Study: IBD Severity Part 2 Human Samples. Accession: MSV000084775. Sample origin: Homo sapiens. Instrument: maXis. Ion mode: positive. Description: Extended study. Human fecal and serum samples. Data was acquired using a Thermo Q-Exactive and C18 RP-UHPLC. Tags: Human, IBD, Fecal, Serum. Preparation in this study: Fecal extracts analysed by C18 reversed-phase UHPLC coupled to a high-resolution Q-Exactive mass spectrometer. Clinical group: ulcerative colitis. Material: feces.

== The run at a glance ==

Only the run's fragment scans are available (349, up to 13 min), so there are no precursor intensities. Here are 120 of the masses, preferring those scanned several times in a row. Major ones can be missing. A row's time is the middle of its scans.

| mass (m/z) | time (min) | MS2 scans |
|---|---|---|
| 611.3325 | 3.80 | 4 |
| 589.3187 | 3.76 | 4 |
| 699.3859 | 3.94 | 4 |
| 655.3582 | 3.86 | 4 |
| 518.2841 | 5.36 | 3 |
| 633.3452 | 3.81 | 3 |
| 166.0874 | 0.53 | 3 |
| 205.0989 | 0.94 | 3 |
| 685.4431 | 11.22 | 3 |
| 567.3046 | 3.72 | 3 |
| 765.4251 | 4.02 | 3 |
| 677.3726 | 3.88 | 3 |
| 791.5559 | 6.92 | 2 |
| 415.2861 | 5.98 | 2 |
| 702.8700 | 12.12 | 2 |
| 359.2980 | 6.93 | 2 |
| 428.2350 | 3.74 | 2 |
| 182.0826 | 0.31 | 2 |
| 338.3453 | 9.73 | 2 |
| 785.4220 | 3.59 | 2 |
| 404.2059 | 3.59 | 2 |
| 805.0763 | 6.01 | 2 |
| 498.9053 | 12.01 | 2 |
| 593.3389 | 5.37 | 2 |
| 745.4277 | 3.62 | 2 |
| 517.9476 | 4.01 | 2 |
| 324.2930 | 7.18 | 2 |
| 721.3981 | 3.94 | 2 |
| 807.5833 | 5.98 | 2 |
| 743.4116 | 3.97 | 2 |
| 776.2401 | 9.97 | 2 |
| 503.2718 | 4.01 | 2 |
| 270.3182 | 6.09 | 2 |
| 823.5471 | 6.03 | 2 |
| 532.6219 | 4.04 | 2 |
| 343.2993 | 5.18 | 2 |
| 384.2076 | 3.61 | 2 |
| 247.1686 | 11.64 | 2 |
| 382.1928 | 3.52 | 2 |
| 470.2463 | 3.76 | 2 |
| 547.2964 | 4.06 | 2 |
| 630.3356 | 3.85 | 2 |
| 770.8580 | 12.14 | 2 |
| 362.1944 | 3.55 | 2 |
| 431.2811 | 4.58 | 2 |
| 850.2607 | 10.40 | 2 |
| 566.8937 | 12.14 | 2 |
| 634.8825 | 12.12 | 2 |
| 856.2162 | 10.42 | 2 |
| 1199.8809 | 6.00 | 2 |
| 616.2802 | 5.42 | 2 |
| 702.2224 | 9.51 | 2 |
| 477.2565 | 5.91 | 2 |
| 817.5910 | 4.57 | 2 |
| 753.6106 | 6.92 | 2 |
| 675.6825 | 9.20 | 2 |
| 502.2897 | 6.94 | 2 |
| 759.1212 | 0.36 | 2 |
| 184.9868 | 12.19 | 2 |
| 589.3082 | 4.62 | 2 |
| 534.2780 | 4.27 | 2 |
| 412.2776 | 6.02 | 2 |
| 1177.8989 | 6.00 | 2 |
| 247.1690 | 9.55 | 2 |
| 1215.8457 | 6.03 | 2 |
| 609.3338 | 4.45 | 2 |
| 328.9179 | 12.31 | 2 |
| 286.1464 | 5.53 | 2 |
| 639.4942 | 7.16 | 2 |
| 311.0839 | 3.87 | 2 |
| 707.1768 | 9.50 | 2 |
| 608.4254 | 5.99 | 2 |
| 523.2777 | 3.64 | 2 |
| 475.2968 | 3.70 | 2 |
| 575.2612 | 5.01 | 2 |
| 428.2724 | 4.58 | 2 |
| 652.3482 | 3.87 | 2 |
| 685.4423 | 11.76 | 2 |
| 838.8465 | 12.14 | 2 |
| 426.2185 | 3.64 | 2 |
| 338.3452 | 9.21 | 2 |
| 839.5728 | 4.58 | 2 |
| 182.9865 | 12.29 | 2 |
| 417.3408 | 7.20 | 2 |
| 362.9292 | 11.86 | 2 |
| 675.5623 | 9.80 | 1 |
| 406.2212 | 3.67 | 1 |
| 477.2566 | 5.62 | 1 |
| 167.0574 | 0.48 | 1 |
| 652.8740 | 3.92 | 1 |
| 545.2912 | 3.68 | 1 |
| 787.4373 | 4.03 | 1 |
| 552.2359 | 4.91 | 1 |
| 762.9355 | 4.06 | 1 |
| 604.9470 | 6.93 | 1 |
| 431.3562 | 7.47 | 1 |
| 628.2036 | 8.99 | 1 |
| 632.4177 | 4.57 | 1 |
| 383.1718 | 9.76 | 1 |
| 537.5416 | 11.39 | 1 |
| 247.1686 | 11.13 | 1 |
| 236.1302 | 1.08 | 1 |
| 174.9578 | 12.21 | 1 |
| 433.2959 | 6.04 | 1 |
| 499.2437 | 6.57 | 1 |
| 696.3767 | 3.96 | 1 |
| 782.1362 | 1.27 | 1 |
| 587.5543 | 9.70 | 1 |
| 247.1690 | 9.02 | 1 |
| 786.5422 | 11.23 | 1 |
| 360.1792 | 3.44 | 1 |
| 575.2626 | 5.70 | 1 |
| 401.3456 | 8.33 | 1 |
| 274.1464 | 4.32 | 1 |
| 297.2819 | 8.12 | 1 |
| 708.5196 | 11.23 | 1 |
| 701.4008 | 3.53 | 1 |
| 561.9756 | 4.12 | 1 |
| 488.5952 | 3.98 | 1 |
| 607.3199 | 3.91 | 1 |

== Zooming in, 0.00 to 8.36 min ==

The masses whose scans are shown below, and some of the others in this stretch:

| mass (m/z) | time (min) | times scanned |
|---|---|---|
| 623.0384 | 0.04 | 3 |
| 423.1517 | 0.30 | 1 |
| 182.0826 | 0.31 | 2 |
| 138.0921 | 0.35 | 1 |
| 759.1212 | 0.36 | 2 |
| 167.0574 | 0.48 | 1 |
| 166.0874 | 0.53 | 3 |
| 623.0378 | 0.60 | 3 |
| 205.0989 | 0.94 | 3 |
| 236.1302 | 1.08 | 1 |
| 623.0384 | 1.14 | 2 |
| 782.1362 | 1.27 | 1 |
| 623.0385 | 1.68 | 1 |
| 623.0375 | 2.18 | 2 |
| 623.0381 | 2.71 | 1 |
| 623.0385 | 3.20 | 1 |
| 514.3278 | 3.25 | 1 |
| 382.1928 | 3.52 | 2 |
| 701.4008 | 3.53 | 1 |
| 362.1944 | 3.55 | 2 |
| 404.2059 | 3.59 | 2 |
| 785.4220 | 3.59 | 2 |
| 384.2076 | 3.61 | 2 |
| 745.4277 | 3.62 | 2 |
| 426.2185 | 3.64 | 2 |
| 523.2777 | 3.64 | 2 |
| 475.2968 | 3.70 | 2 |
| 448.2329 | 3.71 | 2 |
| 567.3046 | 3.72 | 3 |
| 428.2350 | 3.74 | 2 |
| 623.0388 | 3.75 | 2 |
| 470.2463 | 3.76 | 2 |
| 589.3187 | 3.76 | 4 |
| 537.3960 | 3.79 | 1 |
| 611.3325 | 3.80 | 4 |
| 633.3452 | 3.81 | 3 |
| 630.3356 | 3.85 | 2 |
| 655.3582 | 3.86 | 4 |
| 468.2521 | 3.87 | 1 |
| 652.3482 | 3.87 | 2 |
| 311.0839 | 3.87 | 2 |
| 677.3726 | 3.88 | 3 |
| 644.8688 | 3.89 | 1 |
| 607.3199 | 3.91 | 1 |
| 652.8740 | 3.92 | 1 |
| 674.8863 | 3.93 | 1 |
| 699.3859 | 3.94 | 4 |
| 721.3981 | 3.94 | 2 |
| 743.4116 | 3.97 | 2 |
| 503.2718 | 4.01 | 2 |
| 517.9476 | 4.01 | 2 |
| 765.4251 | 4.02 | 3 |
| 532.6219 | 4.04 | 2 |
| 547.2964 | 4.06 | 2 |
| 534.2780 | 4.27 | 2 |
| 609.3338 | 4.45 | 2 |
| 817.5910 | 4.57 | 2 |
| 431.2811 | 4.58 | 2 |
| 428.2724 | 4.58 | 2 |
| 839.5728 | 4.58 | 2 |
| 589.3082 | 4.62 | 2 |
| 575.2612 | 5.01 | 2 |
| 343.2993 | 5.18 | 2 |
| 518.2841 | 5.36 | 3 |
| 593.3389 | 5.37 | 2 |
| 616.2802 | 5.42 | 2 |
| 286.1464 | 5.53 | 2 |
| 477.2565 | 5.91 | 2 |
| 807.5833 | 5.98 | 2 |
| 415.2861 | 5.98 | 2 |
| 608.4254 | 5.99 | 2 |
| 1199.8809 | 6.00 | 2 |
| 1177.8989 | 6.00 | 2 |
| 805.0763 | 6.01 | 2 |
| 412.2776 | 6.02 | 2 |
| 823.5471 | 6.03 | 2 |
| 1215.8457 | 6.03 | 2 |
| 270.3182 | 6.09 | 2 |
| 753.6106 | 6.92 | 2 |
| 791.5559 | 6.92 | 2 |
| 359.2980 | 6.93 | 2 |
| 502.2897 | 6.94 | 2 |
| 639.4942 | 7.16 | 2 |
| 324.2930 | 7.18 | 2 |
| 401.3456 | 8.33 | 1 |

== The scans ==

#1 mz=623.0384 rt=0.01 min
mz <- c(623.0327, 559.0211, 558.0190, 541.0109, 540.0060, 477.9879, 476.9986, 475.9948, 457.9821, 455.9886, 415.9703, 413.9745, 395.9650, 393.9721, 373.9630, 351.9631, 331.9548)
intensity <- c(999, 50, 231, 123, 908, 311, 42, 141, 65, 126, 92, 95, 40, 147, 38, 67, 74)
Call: Likely inorganic or metal-containing ion. This scan alone may not settle the call. Confidence 0.78.

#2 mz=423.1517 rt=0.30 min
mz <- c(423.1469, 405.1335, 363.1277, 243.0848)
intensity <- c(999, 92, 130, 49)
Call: Composition C15H28NaO12+; not identified further. This scan alone may not settle the call.

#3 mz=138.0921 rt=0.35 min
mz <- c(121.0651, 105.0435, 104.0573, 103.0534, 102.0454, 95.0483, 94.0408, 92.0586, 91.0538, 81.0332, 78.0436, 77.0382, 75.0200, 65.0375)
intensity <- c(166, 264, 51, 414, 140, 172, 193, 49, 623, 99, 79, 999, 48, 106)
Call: Composition C8H12NO+; not identified further. Confidence 1.00.
Fragment ions: 121.0651: C8H9O+ loss of NH3; 103.0534: C8H7+ loss of H2O + NH3; 102.0454: C8H6+•; 95.0483: C6H7O+ loss of C2H5N; 94.0408: C6H6O+•; 91.0538: C7H7+ loss of CH5NO; 81.0332: C5H5O+ loss of C3H7N; 77.0382: C6H5+ loss of C2H7NO; 65.0375: C5H5+ loss of C3H7NO

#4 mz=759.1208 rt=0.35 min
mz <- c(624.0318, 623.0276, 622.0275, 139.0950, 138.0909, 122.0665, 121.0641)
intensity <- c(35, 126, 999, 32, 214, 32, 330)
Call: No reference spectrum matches. No confident formula. Low-mass fragments fit 138.0909 C8H12NO+, 121.0641 C8H9O+.

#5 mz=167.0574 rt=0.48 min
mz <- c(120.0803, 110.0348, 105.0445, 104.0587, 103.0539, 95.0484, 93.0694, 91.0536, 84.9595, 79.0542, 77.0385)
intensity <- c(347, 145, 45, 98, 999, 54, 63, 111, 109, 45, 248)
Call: Composition C6H7N4O2+; not identified further. Much of the strong signal is not assigned to this ion.

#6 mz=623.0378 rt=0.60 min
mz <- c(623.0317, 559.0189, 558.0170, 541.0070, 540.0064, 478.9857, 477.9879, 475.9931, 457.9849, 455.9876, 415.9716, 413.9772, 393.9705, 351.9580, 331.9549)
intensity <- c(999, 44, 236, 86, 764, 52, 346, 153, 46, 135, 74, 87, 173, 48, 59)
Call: Likely inorganic or metal-containing ion. This scan alone may not settle the call. Confidence 0.78.

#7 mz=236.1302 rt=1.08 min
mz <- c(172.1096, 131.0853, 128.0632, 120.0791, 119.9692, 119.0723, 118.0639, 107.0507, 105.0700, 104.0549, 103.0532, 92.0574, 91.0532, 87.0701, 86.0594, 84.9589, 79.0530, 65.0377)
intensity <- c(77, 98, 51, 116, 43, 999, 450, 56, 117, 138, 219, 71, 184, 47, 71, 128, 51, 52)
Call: Composition C13H18NO3+; not identified further. Confidence 0.96.
Fragment ions: 131.0853: C10H11+; 119.0723: C8H9N+•; 118.0639: C8H8N+; 105.0700: C8H9+; 103.0532: C8H7+; 91.0532: C7H7+; 86.0594: C4H8NO+; 79.0530: C6H7+; 65.0377: C5H5+

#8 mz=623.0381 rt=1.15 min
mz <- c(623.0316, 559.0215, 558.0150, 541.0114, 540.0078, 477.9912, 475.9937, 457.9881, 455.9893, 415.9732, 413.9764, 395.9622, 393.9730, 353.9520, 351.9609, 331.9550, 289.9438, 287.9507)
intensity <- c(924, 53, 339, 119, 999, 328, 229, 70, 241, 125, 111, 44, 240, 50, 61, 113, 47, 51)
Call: Likely inorganic or metal-containing ion. This scan alone may not settle the call. Confidence 0.78.

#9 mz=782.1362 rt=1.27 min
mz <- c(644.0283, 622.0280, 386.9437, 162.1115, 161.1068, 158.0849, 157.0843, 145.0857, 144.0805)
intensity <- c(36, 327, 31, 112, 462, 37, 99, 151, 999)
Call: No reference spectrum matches. No confident formula. Low-mass fragments fit 161.1068 C10H13N2+, 144.0805 C10H10N+.

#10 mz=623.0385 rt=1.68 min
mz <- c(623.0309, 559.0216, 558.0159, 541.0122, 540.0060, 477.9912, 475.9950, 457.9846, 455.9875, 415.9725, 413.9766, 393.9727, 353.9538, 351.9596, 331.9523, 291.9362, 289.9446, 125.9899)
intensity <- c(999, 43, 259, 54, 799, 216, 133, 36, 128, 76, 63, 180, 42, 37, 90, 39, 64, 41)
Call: Likely inorganic or metal-containing ion. This scan alone may not settle the call. Confidence 0.78.

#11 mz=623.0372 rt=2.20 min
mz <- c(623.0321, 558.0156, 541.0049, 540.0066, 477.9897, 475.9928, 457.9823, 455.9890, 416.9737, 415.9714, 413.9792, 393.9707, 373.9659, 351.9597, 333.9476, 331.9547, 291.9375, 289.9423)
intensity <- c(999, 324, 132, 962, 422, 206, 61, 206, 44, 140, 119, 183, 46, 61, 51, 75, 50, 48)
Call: Likely inorganic or metal-containing ion. This scan alone may not settle the call. Confidence 0.78.

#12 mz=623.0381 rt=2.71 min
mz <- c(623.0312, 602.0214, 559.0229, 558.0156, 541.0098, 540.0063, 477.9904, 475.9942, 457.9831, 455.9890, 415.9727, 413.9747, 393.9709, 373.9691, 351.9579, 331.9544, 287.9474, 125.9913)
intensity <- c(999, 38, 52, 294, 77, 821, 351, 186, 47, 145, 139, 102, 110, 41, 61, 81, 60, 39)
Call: Likely inorganic or metal-containing ion. This scan alone may not settle the call. Confidence 0.78.

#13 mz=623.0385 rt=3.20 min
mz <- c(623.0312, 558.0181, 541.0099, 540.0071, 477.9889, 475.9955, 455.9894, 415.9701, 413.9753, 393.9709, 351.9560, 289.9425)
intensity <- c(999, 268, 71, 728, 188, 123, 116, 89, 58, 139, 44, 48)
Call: Likely inorganic or metal-containing ion. This scan alone may not settle the call. Confidence 0.78.

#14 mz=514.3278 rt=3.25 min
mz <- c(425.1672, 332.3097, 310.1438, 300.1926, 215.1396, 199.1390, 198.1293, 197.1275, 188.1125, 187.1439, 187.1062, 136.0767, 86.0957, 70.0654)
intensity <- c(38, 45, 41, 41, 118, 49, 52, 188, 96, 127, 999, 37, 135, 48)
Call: Ion formula probably C24H44N5O7+. Confidence 0.67.
Fragment ions: 197.1275: C10H17N2O2+; 187.1439: C9H19N2O2+; 86.0957: C5H12N+; 70.0654: C4H8N+

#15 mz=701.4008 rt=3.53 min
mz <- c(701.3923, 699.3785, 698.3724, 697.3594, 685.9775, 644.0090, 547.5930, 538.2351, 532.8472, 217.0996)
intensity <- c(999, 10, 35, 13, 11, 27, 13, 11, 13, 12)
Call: Composition C30H62NaO16+; not identified further. This ion alone may not settle the call.

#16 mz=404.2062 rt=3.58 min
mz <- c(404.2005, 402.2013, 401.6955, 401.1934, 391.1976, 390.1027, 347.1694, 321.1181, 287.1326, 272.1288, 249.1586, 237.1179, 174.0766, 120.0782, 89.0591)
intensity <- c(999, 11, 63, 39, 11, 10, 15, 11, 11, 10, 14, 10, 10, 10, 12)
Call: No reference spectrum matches. No confident formula. Low-mass fragments fit 174.0766 C8H8N5+, 89.0591 C4H9O2+. Commonly read as 89.0591 (polyethylene glycol unit), though other structures fit.

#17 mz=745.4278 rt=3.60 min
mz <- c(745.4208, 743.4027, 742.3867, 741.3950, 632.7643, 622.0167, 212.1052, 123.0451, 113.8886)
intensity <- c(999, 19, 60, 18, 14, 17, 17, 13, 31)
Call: Ion formula probably C32H66NaO17+. This ion alone may not settle the call.

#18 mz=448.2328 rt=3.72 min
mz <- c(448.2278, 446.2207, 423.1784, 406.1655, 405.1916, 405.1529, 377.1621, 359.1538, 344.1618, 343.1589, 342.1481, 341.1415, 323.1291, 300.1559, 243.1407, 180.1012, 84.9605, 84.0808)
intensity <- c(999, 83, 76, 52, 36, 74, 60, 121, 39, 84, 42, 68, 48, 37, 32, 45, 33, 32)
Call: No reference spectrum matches. No confident formula. Low-mass fragments fit 84.0808 C5H10N+. Commonly read as 84.0808 (lysine or pipecolate immonium), though other structures fit.

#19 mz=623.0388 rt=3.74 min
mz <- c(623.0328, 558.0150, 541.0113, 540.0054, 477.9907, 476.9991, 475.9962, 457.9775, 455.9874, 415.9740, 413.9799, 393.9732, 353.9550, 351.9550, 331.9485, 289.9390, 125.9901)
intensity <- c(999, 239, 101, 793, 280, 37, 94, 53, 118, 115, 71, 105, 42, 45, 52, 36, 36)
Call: Likely inorganic or metal-containing ion. This scan alone may not settle the call. Confidence 0.78.

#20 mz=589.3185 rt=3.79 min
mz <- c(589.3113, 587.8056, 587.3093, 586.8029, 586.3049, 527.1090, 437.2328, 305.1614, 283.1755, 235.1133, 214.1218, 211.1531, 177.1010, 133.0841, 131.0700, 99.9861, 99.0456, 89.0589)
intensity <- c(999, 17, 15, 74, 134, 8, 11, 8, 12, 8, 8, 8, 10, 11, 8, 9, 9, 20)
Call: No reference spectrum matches. No confident formula. Low-mass fragments fit 131.0700 C6H11O3+, 89.0589 C4H9O2+.

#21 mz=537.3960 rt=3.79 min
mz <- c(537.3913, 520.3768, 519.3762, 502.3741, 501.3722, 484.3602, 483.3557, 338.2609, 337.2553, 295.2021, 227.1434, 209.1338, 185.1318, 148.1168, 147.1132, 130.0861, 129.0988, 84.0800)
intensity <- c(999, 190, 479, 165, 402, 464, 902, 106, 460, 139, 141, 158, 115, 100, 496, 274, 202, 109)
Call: [M+H]+ of C30H52N2O6: Lys-CA, CC(CCC(=O)NC(CCCCN)C(=O)O)C1CCC2C3C(O)CC4CC(O)CCC4(C)C3CC(O)C12C, or an isomer much like it. Confidence 0.94. Likely class: Steroids and steroid derivatives.
Structure candidates for C30H52N2O6 [M+H]+, most likely first: Lys-CA, CC(CCC(=O)NC(CCCCN)C(=O)O)C1CCC2C3C(O)CC4CC(O)CCC4(C)C3CC(O)C12C 0.27; something else 0.73
Fragment ions: 537.3913: C30H53N2O6+ precursor; 519.3762: C30H51N2O5+ loss of H2O; 484.3602: C27H50NO6+ loss of C3H3N; 483.3557: C30H47N2O3+ loss of 3 H2O; 185.1318: C14H17+; 147.1132: C6H15N2O2+; 130.0861: C6H12NO2+; 84.0800: C5H10N+

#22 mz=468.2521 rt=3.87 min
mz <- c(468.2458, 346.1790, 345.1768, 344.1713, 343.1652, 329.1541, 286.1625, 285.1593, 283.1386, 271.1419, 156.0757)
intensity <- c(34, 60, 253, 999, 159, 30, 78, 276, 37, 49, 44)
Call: Ion formula probably C26H34N3O5+. Possibly formed in the source. Confidence 0.86.
Fragment ions: 468.2458: C26H34N3O5+ precursor; 344.1713: C19H24N2O4+•; 343.1652: C19H23N2O4+; 285.1593: C17H21N2O2+; 156.0757: C6H10N3O2+

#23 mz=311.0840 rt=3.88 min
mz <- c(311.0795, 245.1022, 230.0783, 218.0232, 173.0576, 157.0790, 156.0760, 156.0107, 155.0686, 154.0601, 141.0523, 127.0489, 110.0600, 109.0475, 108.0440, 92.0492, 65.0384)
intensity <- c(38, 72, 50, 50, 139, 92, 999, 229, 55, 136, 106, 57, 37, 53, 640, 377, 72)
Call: [M+H]+ of C12H14N4O4S, probably Sulfadimethoxine, COc1cc(NS(=O)(=O)c2ccc(N)cc2)nc(OC)n1. Confidence 0.78. Likely class: Benzene and substituted derivatives.
Structure candidates for C12H14N4O4S [M+H]+, most likely first: Sulfadimethoxine, COc1cc(NS(=O)(=O)c2ccc(N)cc2)nc(OC)n1 0.78; sulphamoprine, COc1cc(OC)nc(NS(=O)(=O)c2ccc(N)cc2)n1 0.09; Sulfadoxine, COc1ncnc(NS(=O)(=O)c2ccc(N)cc2)c1OC 0.05; something else 0.08
Fragment ions: 311.0795: C12H15N4O4S+ precursor; 245.1022: C12H13N4O2+ loss of H2O2S; 218.0232: C6H8N3O4S+ (*S(=O)(=O)Nc1cc(OC)nc(OC)n1); 173.0576: C9H7N3O+•; 156.0760: C6H10N3O2+ (*Nc1cc(OC)nc(OC)n1); 156.0107: C6H6NO2S+ (*S(=O)(=O)c1ccc(N)cc1); 154.0601: C6H8N3O2+ (*Nc1cc(OC)nc(OC)n1); 141.0523: C5H7N3O2+•; 127.0489: C5H7N2O2+; 108.0440: C6H6NO+; 92.0492: C6H6N+ (*c1ccc(N)cc1); 65.0384: C5H5+

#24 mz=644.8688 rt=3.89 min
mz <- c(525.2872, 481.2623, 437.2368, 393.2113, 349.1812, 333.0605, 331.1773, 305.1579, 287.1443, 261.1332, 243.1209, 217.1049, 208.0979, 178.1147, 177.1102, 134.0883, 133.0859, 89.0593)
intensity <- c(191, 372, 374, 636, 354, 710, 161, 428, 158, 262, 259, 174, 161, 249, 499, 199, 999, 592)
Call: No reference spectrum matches. No confident formula. Low-mass fragments fit 133.0859 C6H13O3+, 89.0593 C4H9O2+. Commonly read as 133.0859 (polyethylene glycol unit), 89.0593 (polyethylene glycol unit), though other structures fit.

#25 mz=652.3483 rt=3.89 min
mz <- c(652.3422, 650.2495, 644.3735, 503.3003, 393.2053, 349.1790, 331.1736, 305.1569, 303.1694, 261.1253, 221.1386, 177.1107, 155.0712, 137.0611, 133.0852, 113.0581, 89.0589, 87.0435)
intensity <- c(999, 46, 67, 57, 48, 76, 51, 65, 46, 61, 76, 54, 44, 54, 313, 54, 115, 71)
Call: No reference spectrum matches. No confident formula. Low-mass fragments fit 133.0852 C6H13O3+, 89.0589 C4H9O2+, 87.0435 C4H7O2+. Commonly read as 133.0852 (polyethylene glycol unit), 89.0589 (polyethylene glycol unit), though other structures fit.

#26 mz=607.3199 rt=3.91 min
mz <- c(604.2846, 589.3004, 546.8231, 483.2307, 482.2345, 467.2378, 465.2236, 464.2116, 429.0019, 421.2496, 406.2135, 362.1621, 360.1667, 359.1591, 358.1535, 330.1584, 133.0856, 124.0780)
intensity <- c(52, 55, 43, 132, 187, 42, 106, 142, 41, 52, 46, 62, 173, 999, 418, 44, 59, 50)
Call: Ion C33H43N4O7+, likely [M+H]+ of C33H42N4O7; structure open. Confidence 0.90.
Fragment ions: 589.3004: C33H41N4O6+ loss of H2O; 465.2236: C26H31N3O5+•; 360.1667: C19H24N2O5+•; 359.1591: C19H23N2O5+; 358.1535: C22H20N3O2+; 330.1584: C21H20N3O+

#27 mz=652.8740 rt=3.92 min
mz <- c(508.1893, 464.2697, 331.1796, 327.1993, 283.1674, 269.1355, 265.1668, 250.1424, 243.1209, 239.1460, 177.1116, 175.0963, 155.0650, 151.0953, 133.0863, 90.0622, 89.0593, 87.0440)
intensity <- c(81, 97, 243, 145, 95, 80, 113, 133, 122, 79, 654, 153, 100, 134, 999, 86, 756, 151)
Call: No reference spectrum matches. No confident formula. Low-mass fragments fit 89.0593 C4H9O2+, 87.0440 C4H7O2+. Commonly read as 89.0593 (polyethylene glycol unit), though other structures fit.

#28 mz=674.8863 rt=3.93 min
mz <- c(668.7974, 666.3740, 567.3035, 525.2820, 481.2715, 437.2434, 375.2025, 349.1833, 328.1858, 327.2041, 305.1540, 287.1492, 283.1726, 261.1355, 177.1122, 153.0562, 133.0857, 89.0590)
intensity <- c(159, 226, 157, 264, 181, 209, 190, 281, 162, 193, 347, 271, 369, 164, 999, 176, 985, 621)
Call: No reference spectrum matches. No confident formula. Low-mass fragments fit 133.0857 C6H13O3+, 89.0590 C4H9O2+. Commonly read as 133.0857 (polyethylene glycol unit), 89.0590 (polyethylene glycol unit), though other structures fit.

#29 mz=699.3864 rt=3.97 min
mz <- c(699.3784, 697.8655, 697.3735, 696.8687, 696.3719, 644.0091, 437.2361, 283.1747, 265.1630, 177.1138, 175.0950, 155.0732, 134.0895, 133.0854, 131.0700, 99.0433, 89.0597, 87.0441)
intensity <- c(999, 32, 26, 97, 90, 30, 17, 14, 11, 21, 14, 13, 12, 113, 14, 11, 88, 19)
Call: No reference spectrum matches. No confident formula. Low-mass fragments fit 133.0854 C6H13O3+, 131.0700 C6H11O3+, 89.0597 C4H9O2+, 87.0441 C4H7O2+. Commonly read as 133.0854 (polyethylene glycol unit), 89.0597 (polyethylene glycol unit), though other structures fit.

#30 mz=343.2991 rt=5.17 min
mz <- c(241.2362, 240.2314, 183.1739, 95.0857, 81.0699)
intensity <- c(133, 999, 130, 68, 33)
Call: Composition C19H39N2O3+; not identified further. Confidence 1.00.
Fragment ions: 240.2314: C15H30NO+; 183.1739: C12H23O+; 95.0857: C7H11+

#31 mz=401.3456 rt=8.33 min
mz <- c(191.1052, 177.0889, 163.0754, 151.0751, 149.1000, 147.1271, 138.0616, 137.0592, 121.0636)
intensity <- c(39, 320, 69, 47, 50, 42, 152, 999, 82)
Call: Composition C27H45O2+; not identified further. Confidence 0.99. Likely class: Prenol lipids.
Fragment ions: 163.0754: C10H11O2+; 151.0751: C9H11O2+; 137.0592: C8H9O2+; 121.0636: C8H9O+

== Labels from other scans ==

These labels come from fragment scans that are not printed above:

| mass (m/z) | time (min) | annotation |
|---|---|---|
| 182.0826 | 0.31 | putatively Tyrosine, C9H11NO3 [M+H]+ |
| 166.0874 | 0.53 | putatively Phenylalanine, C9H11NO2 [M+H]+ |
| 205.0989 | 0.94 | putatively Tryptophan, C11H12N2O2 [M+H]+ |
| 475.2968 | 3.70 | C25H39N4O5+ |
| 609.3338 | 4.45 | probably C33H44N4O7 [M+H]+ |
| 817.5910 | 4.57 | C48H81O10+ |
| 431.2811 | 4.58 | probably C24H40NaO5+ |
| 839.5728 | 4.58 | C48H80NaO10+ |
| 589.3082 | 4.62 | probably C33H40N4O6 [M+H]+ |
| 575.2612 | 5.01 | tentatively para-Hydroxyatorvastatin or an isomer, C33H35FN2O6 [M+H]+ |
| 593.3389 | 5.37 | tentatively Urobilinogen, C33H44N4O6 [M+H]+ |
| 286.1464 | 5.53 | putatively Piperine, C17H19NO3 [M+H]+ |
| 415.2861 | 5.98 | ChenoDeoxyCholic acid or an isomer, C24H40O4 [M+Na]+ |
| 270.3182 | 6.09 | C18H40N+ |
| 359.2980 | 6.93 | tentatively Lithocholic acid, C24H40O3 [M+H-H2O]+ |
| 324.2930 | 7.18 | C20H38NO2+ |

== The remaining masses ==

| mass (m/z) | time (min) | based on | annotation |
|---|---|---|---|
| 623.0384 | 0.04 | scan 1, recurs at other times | probably an inorganic or metal-containing ion (perhaps background, or a peak's tail) |
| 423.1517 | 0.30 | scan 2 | probably C15H28NaO12+ |
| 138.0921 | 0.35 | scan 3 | C8H12NO+ |
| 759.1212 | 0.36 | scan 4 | no label |
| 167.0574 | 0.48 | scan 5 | probably C6H7N4O2+ (the spectrum may be mixed) |
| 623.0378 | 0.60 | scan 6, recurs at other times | probably an inorganic or metal-containing ion (perhaps background, or a peak's tail) |
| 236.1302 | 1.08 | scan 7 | C13H18NO3+ |
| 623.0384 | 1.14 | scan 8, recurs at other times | probably an inorganic or metal-containing ion (perhaps background, or a peak's tail) |
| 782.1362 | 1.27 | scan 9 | no label |
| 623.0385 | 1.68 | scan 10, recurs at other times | probably an inorganic or metal-containing ion (perhaps background, or a peak's tail) |
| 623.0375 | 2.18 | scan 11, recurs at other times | probably an inorganic or metal-containing ion (perhaps background, or a peak's tail) |
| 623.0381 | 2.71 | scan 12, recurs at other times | probably an inorganic or metal-containing ion (perhaps background, or a peak's tail) |
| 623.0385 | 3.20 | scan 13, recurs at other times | probably an inorganic or metal-containing ion (perhaps background, or a peak's tail) |
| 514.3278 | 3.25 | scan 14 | tentatively C24H44N5O7+ |
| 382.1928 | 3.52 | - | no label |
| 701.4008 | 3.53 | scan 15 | probably C30H62NaO16+ |
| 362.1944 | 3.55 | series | likely a PEG-type polymer or detergent, one of a series 44.026 Da apart in neutral mass |
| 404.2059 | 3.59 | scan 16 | no label |
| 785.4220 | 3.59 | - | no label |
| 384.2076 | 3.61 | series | likely a PEG-type polymer or detergent, one of a series 44.026 Da apart in neutral mass |
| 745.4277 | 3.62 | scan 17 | tentatively C32H66NaO17+ |
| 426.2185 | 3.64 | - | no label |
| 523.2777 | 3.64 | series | likely a PEG-type polymer or detergent, one of a series 44.026 Da apart in neutral mass |
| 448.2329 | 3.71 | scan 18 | no label |
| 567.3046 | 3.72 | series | likely a PEG-type polymer or detergent, one of a series 44.026 Da apart in neutral mass |
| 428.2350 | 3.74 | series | likely a PEG-type polymer or detergent, one of a series 44.026 Da apart in neutral mass |
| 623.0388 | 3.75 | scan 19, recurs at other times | probably an inorganic or metal-containing ion (perhaps background, or a peak's tail) |
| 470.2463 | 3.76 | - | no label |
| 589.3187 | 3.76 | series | likely a PEG-type polymer or detergent, one of a series 44.026 Da apart in neutral mass |
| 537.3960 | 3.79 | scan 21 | Lys-CA or an isomer, C30H52N2O6 [M+H]+ |
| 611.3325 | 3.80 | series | likely a PEG-type polymer or detergent, one of a series 44.026 Da apart in neutral mass |
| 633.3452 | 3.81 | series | likely a PEG-type polymer or detergent, one of a series 44.026 Da apart in neutral mass |
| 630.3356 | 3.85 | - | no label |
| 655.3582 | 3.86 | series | likely a PEG-type polymer or detergent, one of a series 44.026 Da apart in neutral mass |
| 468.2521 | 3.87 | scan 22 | tentatively C26H34N3O5+ |
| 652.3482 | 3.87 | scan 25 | no label |
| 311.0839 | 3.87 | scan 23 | likely Sulfadimethoxine, C12H14N4O4S [M+H]+, often an added standard |
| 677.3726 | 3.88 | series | likely a PEG-type polymer or detergent, one of a series 44.026 Da apart in neutral mass |
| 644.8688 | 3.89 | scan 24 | no label |
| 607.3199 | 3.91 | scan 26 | probably C33H42N4O7 [M+H]+ |
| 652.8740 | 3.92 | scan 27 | no label |
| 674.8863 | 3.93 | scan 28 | no label |
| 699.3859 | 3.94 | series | likely a PEG-type polymer or detergent, one of a series 44.026 Da apart in neutral mass |
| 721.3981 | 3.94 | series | likely a PEG-type polymer or detergent, one of a series 44.026 Da apart in neutral mass |
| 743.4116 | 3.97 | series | likely a PEG-type polymer or detergent, one of a series 44.026 Da apart in neutral mass |
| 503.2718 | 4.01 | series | likely a PEG-type polymer or detergent, one of a series 44.026 Da apart in neutral mass |
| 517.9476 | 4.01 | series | likely a PEG-type polymer or detergent, one of a series 44.026 Da apart in neutral mass |
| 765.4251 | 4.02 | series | likely a PEG-type polymer or detergent, one of a series 44.026 Da apart in neutral mass |
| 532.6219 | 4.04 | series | likely a PEG-type polymer or detergent, one of a series 44.026 Da apart in neutral mass |
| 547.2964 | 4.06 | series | likely a PEG-type polymer or detergent, one of a series 44.026 Da apart in neutral mass |
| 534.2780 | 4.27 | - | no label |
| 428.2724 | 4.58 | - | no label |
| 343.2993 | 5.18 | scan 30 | C19H39N2O3+ |
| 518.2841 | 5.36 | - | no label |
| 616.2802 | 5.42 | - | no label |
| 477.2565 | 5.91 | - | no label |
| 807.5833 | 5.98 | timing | probably [2M+Na]+ of the molecule that gives 415.2861 (ChenoDeoxyCholic acid or an isomer) |
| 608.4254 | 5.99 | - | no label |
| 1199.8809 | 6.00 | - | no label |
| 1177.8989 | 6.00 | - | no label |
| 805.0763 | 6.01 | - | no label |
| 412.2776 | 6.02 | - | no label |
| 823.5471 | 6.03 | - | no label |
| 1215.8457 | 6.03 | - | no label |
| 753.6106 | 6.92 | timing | probably [2M+H]+ of the molecule that gives 359.2980 (tentatively Lithocholic acid) |
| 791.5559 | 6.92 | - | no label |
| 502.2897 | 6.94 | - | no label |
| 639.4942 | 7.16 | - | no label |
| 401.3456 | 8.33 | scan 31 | C27H45O2+ |

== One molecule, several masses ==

- At 5.98 min, 2 masses probably come from one molecule, ChenoDeoxyCholic acid or an isomer (C24H40O4): 415.2861 [M+Na]+ and 807.5833 [2M+Na]+.
- At 6.93 min, 2 masses probably come from one molecule, tentatively Lithocholic acid (C24H40O3): 359.2980 [M+H-H2O]+ and 753.6106 [2M+H]+.